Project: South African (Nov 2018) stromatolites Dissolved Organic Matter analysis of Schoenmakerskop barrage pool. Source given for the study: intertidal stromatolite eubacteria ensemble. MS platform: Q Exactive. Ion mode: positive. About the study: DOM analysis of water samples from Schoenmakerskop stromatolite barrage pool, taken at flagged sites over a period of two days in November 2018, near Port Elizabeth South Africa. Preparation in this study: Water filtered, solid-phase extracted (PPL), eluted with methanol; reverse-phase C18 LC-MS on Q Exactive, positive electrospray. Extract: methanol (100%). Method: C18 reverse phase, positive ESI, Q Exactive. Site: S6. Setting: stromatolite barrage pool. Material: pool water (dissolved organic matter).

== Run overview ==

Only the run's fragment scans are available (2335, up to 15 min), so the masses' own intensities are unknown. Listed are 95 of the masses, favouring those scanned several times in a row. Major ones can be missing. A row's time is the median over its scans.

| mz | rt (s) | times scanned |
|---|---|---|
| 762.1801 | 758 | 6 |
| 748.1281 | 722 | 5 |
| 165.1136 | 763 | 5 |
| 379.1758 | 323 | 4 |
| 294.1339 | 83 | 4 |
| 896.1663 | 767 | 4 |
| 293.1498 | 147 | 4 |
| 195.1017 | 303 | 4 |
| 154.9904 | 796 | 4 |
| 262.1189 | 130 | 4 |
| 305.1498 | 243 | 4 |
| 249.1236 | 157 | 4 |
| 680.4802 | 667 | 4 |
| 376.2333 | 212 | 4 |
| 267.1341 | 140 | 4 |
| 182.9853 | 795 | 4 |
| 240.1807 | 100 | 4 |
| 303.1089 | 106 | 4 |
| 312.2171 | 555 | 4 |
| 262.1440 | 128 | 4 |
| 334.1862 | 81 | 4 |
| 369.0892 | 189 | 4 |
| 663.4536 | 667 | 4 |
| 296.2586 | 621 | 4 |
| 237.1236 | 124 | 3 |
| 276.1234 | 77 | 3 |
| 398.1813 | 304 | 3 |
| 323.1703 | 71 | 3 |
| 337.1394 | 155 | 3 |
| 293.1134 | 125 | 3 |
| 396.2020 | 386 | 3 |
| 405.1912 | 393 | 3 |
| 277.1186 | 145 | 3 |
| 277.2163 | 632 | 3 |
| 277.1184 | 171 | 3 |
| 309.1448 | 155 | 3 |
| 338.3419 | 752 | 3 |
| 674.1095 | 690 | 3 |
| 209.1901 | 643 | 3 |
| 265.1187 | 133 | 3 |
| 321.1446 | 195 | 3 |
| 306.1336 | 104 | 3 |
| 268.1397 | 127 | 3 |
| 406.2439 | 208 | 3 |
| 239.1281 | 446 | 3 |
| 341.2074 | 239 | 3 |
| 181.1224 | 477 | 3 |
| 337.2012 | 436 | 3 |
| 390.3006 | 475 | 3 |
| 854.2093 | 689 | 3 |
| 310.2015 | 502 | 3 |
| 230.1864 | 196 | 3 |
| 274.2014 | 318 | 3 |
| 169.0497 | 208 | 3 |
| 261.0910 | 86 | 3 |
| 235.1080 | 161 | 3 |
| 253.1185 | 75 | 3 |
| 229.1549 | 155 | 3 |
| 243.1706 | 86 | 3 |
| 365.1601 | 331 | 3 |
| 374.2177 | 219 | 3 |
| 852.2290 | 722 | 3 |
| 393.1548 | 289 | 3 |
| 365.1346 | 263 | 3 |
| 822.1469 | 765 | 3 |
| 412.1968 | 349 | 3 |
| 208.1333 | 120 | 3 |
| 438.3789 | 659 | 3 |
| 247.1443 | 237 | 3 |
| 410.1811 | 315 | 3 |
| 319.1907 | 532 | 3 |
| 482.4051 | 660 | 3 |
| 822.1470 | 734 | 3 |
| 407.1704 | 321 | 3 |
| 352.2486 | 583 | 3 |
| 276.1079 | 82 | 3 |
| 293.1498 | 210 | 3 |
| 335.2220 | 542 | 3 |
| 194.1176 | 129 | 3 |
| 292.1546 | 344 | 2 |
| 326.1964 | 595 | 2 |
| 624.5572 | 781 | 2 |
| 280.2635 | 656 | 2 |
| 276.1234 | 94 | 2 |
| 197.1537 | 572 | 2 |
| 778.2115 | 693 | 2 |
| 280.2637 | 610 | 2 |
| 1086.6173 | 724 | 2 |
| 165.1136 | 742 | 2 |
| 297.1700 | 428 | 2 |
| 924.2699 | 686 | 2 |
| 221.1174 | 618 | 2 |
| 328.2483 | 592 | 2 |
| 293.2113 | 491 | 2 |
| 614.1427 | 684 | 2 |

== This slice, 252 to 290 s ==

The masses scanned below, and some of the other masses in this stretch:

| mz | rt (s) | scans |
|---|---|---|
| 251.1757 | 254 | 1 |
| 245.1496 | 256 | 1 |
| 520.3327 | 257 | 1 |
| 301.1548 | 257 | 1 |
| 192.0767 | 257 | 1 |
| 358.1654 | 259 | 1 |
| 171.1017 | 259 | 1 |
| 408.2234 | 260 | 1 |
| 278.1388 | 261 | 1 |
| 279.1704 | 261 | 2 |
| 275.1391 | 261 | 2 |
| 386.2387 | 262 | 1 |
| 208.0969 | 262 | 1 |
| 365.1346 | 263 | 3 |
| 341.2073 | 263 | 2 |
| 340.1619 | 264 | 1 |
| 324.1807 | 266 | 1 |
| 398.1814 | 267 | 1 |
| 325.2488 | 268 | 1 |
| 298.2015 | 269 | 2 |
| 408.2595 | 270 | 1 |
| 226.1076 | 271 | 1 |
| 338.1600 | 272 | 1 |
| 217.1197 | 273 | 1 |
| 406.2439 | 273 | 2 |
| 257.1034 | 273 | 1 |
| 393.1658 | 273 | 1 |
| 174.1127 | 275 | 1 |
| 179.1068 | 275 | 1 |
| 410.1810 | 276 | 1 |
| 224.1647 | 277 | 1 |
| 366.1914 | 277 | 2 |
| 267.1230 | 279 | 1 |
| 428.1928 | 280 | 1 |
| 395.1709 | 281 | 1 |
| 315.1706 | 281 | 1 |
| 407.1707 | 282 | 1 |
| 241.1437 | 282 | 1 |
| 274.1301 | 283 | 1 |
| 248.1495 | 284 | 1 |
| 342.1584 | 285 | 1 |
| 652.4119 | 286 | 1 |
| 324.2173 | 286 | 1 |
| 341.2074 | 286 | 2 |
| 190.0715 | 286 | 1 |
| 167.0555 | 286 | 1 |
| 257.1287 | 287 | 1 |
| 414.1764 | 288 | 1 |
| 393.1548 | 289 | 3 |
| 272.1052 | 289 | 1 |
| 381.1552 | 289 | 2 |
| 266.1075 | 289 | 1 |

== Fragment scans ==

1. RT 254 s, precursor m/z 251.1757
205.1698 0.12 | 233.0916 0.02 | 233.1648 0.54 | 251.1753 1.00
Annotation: Likely formula C14H22N2O2 ([M+H]+, ion C14H23N2O2+).
Assigned peaks:
  205.1698 = C13H21N2+
  233.1648 = C14H21N2O+
  251.1753 = precursor

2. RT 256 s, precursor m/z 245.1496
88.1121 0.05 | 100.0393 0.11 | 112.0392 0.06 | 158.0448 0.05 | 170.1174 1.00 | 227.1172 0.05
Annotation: Likely formula C11H20N2O4 ([M+H]+, ion C11H21N2O4+). Class: Carboxylic acids and derivatives.
Candidates for C11H20N2O4 [M+H]+, with the chance of each:
  2-[[4-(3-methylbutylamino)-4-oxobutanoyl]amino]acetic acid, CC(C)CCNC(=O)CCC(=O)NCC(=O)O: 0.43
  2-[[4-oxo-4-(pentylamino)butanoyl]amino]acetic acid, CCCCCNC(=O)CCC(=O)NCC(=O)O: 0.32
  not listed: 0.25
Assigned peaks:
  88.1121 = C5H14N+
  100.0393 = C4H6NO2+
  112.0392 = C5H6NO2+
  158.0448 = C6H8NO4+
  170.1174 = C9H16NO2+

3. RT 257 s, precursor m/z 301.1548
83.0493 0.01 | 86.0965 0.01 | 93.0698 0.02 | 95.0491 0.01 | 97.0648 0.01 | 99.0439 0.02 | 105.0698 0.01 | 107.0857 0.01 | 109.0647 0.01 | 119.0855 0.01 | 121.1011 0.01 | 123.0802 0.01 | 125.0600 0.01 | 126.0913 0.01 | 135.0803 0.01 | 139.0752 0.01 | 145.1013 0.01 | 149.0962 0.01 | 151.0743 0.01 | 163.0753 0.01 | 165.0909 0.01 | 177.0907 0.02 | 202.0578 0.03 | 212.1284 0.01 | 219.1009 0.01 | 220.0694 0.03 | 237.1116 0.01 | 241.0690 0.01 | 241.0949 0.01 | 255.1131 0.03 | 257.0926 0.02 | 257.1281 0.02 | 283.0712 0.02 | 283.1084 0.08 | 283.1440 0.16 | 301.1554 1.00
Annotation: The ion is C17H21N2O3+.
Assigned peaks:
  83.0493 = C5H7O+
  86.0965 = C5H12N+
  93.0698 = C7H9+
  95.0491 = C6H7O+
  97.0648 = C6H9O+
  99.0439 = C5H7O2+
  105.0698 = C8H9+
  107.0857 = C8H11+
  109.0647 = C7H9O+
  119.0855 = C9H11+
  125.0600 = C7H9O2+
  126.0913 = C7H12NO+
  135.0803 = C9H11O+
  139.0752 = C8H11O2+
  145.1013 = C11H13+
  149.0962 = C10H13O+
  163.0753 = C10H11O2+
  165.0909 = C10H13O2+
  177.0907 = C11H13O2+
  212.1284 = C11H18NO3+
  219.1009 = C13H15O3+
  255.1131 = C15H15N2O2+
  257.0926 = C14H13N2O3+
  257.1281 = C15H17N2O2+
  283.1440 = C17H19N2O2+
  301.1554 = precursor

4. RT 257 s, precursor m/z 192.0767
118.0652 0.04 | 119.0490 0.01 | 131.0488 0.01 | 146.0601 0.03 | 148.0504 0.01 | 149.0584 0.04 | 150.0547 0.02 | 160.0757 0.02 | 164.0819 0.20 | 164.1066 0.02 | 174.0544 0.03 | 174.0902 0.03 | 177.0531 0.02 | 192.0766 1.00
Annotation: Likely formula C9H9N3O2 ([M+H]+, ion C9H10N3O2+).
Assigned peaks:
  118.0652 = C8H8N+
  119.0490 = C8H7O+
  148.0504 = C7H6N3O+
  149.0584 = C7H7N3O+•
  150.0547 = C8H8NO2+
  164.0819 = C8H10N3O+
  177.0531 = C8H7N3O2+•
  192.0766 = precursor

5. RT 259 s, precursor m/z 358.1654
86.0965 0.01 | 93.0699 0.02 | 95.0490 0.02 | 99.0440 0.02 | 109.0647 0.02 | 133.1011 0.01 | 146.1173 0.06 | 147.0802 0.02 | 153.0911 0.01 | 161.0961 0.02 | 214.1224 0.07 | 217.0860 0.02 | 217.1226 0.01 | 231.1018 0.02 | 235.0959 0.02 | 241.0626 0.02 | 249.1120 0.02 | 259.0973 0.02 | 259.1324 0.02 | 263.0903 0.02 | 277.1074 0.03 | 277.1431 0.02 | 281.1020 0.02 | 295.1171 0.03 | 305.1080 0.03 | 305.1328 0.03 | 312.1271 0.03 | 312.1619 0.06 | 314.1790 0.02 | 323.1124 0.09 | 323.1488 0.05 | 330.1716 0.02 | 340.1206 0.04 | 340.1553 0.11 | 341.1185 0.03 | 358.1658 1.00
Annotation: The ion is C20H24NO5+.
Assigned peaks:
  86.0965 = C5H12N+
  93.0699 = C7H9+
  95.0490 = C6H7O+
  99.0440 = C5H7O2+
  109.0647 = C7H9O+
  146.1173 = C7H16NO2+
  147.0802 = C10H11O+
  153.0911 = C9H13O2+
  161.0961 = C11H13O+
  214.1224 = C14H16NO+
  217.0860 = C13H13O3+
  217.1226 = C14H17O2+
  231.1018 = C14H15O3+
  235.0959 = C13H15O4+
  249.1120 = C14H17O4+
  259.0973 = C15H15O4+
  259.1324 = C16H19O3+
  263.0903 = C14H15O5+
  277.1074 = C15H17O5+
  277.1431 = C16H21O4+
  340.1553 = C20H22NO4+
  358.1658 = precursor

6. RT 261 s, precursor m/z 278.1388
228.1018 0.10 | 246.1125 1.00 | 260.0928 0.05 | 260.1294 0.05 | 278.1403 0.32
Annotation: Likely formula C15H19NO4 ([M+H]+, ion C15H20NO4+).
Assigned peaks:
  228.1018 = C14H14NO2+
  246.1125 = C14H16NO3+
  278.1403 = precursor

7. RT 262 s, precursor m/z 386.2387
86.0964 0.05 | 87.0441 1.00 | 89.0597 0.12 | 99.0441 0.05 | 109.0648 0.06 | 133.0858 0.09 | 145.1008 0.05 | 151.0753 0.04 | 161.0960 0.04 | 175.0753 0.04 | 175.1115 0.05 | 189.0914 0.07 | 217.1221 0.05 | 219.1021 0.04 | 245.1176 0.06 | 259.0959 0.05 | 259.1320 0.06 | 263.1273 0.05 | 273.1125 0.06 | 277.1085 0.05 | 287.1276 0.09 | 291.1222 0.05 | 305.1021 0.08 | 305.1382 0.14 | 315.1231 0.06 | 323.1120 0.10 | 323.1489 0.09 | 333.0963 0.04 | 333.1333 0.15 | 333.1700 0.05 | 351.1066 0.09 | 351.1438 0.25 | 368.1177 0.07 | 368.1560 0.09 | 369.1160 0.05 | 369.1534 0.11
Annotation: Likely formula C16H32O9 ([M+NH4]+, ion C16H36NO9+).
Assigned peaks:
  87.0441 = C4H7O2+
  89.0597 = C4H9O2+
  99.0441 = C5H7O2+
  109.0648 = C7H9O+
  145.1008 = C11H13+
  151.0753 = C9H11O2+
  161.0960 = C11H13O+
  175.0753 = C11H11O2+
  175.1115 = C12H15O+
  189.0914 = C12H13O2+

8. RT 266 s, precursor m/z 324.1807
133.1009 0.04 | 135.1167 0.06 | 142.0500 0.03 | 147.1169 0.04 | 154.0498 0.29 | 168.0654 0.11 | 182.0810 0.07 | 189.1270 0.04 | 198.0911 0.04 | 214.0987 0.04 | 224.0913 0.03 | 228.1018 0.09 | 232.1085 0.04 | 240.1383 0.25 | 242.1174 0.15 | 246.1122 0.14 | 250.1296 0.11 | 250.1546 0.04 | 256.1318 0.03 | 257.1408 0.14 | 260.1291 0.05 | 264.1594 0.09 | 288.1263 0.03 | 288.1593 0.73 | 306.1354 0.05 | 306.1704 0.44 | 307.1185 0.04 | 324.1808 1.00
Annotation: Likely formula C17H25NO5 ([M+H]+, ion C17H26NO5+).
Assigned peaks:
  135.1167 = C10H15+
  142.0500 = C6H8NO3+
  147.1169 = C11H15+
  154.0498 = C7H8NO3+
  168.0654 = C8H10NO3+
  182.0810 = C9H12NO3+
  189.1270 = C13H17O+
  224.0913 = C11H14NO4+
  228.1018 = C14H14NO2+
  240.1383 = C16H18NO+
  242.1174 = C15H16NO2+
  246.1122 = C14H16NO3+
  257.1408 = C16H19NO2+•
  260.1291 = C15H18NO3+
  264.1594 = C15H22NO3+
  288.1593 = C17H22NO3+
  306.1704 = C17H24NO4+
  324.1808 = precursor

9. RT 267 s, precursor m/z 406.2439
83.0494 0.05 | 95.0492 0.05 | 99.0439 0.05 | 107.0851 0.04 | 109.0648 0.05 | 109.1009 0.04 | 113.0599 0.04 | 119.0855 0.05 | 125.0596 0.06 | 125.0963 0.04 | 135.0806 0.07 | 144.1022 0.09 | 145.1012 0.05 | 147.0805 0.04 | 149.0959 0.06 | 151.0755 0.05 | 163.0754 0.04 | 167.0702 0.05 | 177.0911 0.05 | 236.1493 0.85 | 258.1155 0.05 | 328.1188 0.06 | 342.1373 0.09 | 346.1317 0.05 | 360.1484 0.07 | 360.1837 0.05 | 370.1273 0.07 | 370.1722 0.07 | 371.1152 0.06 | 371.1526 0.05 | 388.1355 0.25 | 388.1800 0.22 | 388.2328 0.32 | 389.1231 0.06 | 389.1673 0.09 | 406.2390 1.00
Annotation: Losses from the precursor: H2O to 388.2328. Candidate ion formulas, none certain: C19H36NO8+, score 0.81. Top candidate: [M+H]+ of C19H35NO8. If C19H36NO8+: fragment formulas: 388.2328 C19H34NO7+, 236.1493 C10H22NO5+, 177.0911 C11H13O2+, 167.0702 C9H11O3+, 163.0754 C10H11O2+, 151.0755 C9H11O2+, 149.0959 C10H13O+, 147.0805 C10H11O+, 145.1012 C11H13+, 144.1022 C7H14NO2+, 135.0806 C9H11O+, 125.0963 C8H13O+, 125.0596 C7H9O2+, 119.0855 C9H11+, 113.0599 C6H9O2+, 109.1009 C8H13+, 109.0648 C7H9O+, 107.0851 C8H11+, 99.0439 C5H7O2+, 95.0492 C6H7O+, 83.0494 C5H7O+.

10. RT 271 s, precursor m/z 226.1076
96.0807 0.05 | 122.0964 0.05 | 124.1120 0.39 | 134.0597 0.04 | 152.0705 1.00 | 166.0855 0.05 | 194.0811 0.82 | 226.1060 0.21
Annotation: Likely formula C11H15NO4 ([M+H]+, ion C11H16NO4+).
Assigned peaks:
  96.0807 = C6H10N+
  122.0964 = C8H12N+
  124.1120 = C8H14N+
  134.0597 = C8H8NO+
  152.0705 = C8H10NO2+
  166.0855 = C9H12NO2+
  194.0811 = C10H12NO3+
  226.1060 = precursor

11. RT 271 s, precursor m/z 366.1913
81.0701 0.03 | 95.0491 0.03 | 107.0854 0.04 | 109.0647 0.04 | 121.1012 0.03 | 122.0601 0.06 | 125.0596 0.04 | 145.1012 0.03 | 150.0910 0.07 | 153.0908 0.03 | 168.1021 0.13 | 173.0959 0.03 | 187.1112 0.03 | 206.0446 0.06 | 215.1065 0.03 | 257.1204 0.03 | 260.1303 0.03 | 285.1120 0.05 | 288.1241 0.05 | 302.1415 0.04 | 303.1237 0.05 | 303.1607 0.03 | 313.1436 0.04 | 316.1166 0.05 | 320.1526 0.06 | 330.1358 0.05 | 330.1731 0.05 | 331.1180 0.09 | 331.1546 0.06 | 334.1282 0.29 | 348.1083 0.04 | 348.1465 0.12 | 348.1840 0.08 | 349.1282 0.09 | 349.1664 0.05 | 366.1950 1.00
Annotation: Losses from the precursor: H2O + NH3 to 331.1546. Low-mass fragments fit 168.1021 C9H14NO2+, 150.0910 C9H12NO+, 145.1012 C11H13+, 125.0596 C7H9O2+, 122.0601 C7H8NO+, 109.0647 C7H9O+, 107.0854 C8H11+, 95.0491 C6H7O+, 81.0701 C6H9+.

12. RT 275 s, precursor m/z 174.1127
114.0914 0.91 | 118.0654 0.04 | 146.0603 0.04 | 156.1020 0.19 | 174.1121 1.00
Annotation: Likely formula C8H15NO3 ([M+H]+, ion C8H16NO3+).
Candidates for C8H15NO3 [M+H]+, with the chance of each:
  3-(3-methylbutylamino)-3-oxopropanoic acid, CC(C)CCNC(=O)CC(=O)O: 0.12
  3-oxo-3-(pentylamino)propanoic acid, CCCCCNC(=O)CC(=O)O: 0.05
  not listed: 0.83
Assigned peaks:
  114.0914 = C6H12NO+
  156.1020 = C8H14NO2+
  174.1121 = precursor

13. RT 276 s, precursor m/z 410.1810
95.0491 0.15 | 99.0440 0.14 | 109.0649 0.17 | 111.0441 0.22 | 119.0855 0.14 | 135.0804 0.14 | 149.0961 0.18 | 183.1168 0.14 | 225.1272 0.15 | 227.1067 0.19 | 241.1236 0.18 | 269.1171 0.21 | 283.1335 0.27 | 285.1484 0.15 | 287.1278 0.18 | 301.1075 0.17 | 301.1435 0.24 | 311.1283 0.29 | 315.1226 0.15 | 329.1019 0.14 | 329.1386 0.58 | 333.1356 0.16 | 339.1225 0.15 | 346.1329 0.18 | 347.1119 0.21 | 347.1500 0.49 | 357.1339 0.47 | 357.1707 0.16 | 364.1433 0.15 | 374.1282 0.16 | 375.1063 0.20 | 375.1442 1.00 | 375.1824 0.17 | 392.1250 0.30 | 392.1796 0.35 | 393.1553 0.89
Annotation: Likely formula C20H24O8 ([M+NH4]+, ion C20H28NO8+).
Assigned peaks:
  95.0491 = C6H7O+
  99.0440 = C5H7O2+
  109.0649 = C7H9O+
  111.0441 = C6H7O2+
  119.0855 = C9H11+
  135.0804 = C9H11O+
  149.0961 = C10H13O+
  183.1168 = C14H15+
  225.1272 = C16H17O+
  227.1067 = C15H15O2+
  269.1171 = C17H17O3+
  283.1335 = C18H19O3+
  285.1484 = C18H21O3+
  287.1278 = C17H19O4+
  301.1075 = C17H17O5+
  301.1435 = C18H21O4+
  311.1283 = C19H19O4+
  315.1226 = C18H19O5+
  329.1019 = C18H17O6+
  329.1386 = C19H21O5+
  339.1225 = C20H19O5+
  347.1119 = C18H19O7+
  347.1500 = C19H23O6+
  357.1339 = C20H21O6+
  375.1442 = C20H23O7+
  393.1553 = C20H25O8+

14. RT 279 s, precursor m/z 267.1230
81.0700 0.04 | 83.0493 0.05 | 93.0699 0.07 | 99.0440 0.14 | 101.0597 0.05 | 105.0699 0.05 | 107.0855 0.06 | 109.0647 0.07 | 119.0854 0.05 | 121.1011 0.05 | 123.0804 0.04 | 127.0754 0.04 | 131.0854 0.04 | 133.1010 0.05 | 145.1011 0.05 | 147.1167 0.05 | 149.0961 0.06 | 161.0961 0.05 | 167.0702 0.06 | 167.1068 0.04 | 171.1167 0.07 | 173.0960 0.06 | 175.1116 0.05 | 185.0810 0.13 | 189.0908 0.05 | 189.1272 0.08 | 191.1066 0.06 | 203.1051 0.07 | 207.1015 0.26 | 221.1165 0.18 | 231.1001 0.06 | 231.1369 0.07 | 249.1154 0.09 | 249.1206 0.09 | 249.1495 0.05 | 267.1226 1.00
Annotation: The ion is C14H19O5+.
Assigned peaks:
  81.0700 = C6H9+
  83.0493 = C5H7O+
  93.0699 = C7H9+
  99.0440 = C5H7O2+
  101.0597 = C5H9O2+
  105.0699 = C8H9+
  107.0855 = C8H11+
  109.0647 = C7H9O+
  119.0854 = C9H11+
  127.0754 = C7H11O2+
  131.0854 = C10H11+
  145.1011 = C11H13+
  147.1167 = C11H15+
  149.0961 = C10H13O+
  161.0961 = C11H13O+
  167.0702 = C9H11O3+
  167.1068 = C10H15O2+
  171.1167 = C13H15+
  173.0960 = C12H13O+
  175.1116 = C12H15O+
  185.0810 = C9H13O4+
  189.0908 = C12H13O2+
  189.1272 = C13H17O+
  191.1066 = C12H15O2+
  207.1015 = C12H15O3+
  221.1165 = C13H17O3+
  267.1226 = precursor

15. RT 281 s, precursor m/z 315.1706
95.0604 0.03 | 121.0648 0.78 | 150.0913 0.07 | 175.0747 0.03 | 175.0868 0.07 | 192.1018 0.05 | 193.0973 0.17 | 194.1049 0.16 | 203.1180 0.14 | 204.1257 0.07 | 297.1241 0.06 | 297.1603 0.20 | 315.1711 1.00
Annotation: Likely formula C18H22N2O3 ([M+H]+, ion C18H23N2O3+).
Assigned peaks:
  95.0604 = C5H7N2+
  121.0648 = C8H9O+
  150.0913 = C9H12NO+
  175.0747 = C11H11O2+
  175.0868 = C10H11N2O+
  192.1018 = C11H14NO2+
  193.0973 = C10H13N2O2+
  194.1049 = C10H14N2O2+•
  203.1180 = C12H15N2O+
  297.1603 = C18H21N2O2+
  315.1711 = precursor

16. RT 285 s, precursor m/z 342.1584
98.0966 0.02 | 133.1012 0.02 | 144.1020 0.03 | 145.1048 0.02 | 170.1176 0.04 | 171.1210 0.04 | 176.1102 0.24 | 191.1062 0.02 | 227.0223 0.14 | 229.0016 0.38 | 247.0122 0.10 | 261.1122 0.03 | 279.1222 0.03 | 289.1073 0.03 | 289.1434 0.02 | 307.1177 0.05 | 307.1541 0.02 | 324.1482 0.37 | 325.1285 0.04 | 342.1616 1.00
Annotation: Losses from the precursor: H2O to 324.1482. Low-mass fragments fit 170.1176 C9H16NO2+, 144.1020 C7H14NO2+.

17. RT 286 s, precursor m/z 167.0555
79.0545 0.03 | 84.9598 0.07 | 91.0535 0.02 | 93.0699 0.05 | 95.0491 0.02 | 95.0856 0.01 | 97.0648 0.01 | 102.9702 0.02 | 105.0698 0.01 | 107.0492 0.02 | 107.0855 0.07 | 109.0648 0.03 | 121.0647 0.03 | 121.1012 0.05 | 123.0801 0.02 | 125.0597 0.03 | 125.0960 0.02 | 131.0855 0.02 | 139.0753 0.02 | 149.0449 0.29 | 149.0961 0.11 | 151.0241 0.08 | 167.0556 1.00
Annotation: Best ion formula, uncertain: C5H11O6+. The call may need more than this one scan.

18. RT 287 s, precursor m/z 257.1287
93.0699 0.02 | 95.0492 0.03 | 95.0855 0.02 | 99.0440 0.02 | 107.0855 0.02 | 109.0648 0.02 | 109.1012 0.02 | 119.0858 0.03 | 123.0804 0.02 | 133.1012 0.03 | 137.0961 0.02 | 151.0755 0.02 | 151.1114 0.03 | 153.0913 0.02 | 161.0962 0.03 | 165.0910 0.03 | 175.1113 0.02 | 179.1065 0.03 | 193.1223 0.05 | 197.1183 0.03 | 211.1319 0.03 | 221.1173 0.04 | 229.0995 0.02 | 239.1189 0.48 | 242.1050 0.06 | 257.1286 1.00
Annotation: The ion is C15H17N2O2+.

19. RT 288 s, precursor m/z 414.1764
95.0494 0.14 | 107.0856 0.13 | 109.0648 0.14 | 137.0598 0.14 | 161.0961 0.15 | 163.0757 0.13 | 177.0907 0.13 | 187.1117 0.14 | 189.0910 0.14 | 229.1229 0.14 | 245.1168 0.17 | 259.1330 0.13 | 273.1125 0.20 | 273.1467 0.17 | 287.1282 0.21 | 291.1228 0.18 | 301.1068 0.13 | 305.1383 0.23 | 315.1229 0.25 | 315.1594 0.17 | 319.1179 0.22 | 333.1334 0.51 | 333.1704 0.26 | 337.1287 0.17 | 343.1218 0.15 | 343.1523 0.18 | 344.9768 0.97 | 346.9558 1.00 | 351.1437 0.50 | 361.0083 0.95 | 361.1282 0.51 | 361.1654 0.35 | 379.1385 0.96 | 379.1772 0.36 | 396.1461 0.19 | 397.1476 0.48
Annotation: Best ion formula, uncertain: C19H28NO9+.
Assigned peaks:
  95.0494 = C6H7O+
  107.0856 = C8H11+
  109.0648 = C7H9O+
  137.0598 = C8H9O2+
  161.0961 = C11H13O+
  163.0757 = C10H11O2+
  177.0907 = C11H13O2+
  187.1117 = C13H15O+
  189.0910 = C12H13O2+
  229.1229 = C15H17O2+
  245.1168 = C15H17O3+
  259.1330 = C16H19O3+
  273.1125 = C16H17O4+
  287.1282 = C17H19O4+
  291.1228 = C16H19O5+
  301.1068 = C17H17O5+
  305.1383 = C17H21O5+
  315.1229 = C18H19O5+
  319.1179 = C17H19O6+
  333.1334 = C18H21O6+
  337.1287 = C17H21O7+
  351.1437 = C18H23O7+
  361.1282 = C19H21O7+
  379.1385 = C19H23O8+
  397.1476 = C19H25O9+

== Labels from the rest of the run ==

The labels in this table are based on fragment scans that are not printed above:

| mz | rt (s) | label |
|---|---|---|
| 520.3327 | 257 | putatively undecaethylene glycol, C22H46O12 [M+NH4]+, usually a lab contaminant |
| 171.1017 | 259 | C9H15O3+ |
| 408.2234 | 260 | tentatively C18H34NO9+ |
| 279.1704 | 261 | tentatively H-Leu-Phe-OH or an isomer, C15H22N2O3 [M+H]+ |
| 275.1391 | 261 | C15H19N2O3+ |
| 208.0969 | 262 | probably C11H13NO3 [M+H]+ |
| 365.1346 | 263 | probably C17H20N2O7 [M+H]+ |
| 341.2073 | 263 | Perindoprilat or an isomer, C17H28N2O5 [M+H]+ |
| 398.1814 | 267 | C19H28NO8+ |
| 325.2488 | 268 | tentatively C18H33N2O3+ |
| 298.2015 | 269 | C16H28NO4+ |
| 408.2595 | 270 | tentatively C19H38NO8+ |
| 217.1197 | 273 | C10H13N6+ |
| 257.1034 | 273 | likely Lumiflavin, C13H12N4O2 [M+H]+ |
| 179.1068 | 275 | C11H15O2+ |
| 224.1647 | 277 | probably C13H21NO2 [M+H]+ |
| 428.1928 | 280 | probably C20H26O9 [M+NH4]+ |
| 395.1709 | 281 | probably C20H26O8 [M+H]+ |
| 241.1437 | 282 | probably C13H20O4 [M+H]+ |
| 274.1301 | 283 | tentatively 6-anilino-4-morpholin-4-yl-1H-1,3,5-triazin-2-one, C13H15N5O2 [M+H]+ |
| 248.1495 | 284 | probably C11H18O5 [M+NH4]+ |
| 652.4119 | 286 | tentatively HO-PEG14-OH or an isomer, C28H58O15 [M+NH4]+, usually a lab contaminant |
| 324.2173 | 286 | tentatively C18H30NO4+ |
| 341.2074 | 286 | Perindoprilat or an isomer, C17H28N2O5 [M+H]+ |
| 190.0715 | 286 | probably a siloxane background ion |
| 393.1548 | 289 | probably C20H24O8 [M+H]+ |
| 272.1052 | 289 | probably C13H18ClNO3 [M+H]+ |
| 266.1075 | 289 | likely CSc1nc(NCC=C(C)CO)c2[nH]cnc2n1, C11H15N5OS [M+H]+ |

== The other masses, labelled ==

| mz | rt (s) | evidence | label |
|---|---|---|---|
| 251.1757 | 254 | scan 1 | probably C14H22N2O2 [M+H]+ |
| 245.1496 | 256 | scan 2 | probably C11H20N2O4 [M+H]+ |
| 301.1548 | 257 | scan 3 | C17H21N2O3+ |
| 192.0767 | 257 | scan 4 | probably C9H9N3O2 [M+H]+ |
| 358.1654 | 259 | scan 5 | C20H24NO5+ |
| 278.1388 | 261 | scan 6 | probably C15H19NO4 [M+H]+ |
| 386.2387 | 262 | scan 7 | probably C16H32O9 [M+NH4]+ |
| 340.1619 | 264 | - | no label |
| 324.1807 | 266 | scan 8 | probably C17H25NO5 [M+H]+ |
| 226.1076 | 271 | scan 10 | probably C11H15NO4 [M+H]+ |
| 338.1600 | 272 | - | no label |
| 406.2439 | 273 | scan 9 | no label |
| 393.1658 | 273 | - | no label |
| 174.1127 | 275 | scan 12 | probably C8H15NO3 [M+H]+ |
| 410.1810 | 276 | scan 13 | probably C20H24O8 [M+NH4]+ |
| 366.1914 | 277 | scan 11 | no label |
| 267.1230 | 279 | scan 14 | C14H19O5+ |
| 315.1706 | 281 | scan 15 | probably C18H22N2O3 [M+H]+ |
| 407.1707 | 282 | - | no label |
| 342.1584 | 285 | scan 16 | no label |
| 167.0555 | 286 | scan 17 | tentatively C5H11O6+ |
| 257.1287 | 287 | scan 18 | probably C15H17N2O2+ |
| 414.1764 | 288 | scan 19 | tentatively C19H28NO9+ |
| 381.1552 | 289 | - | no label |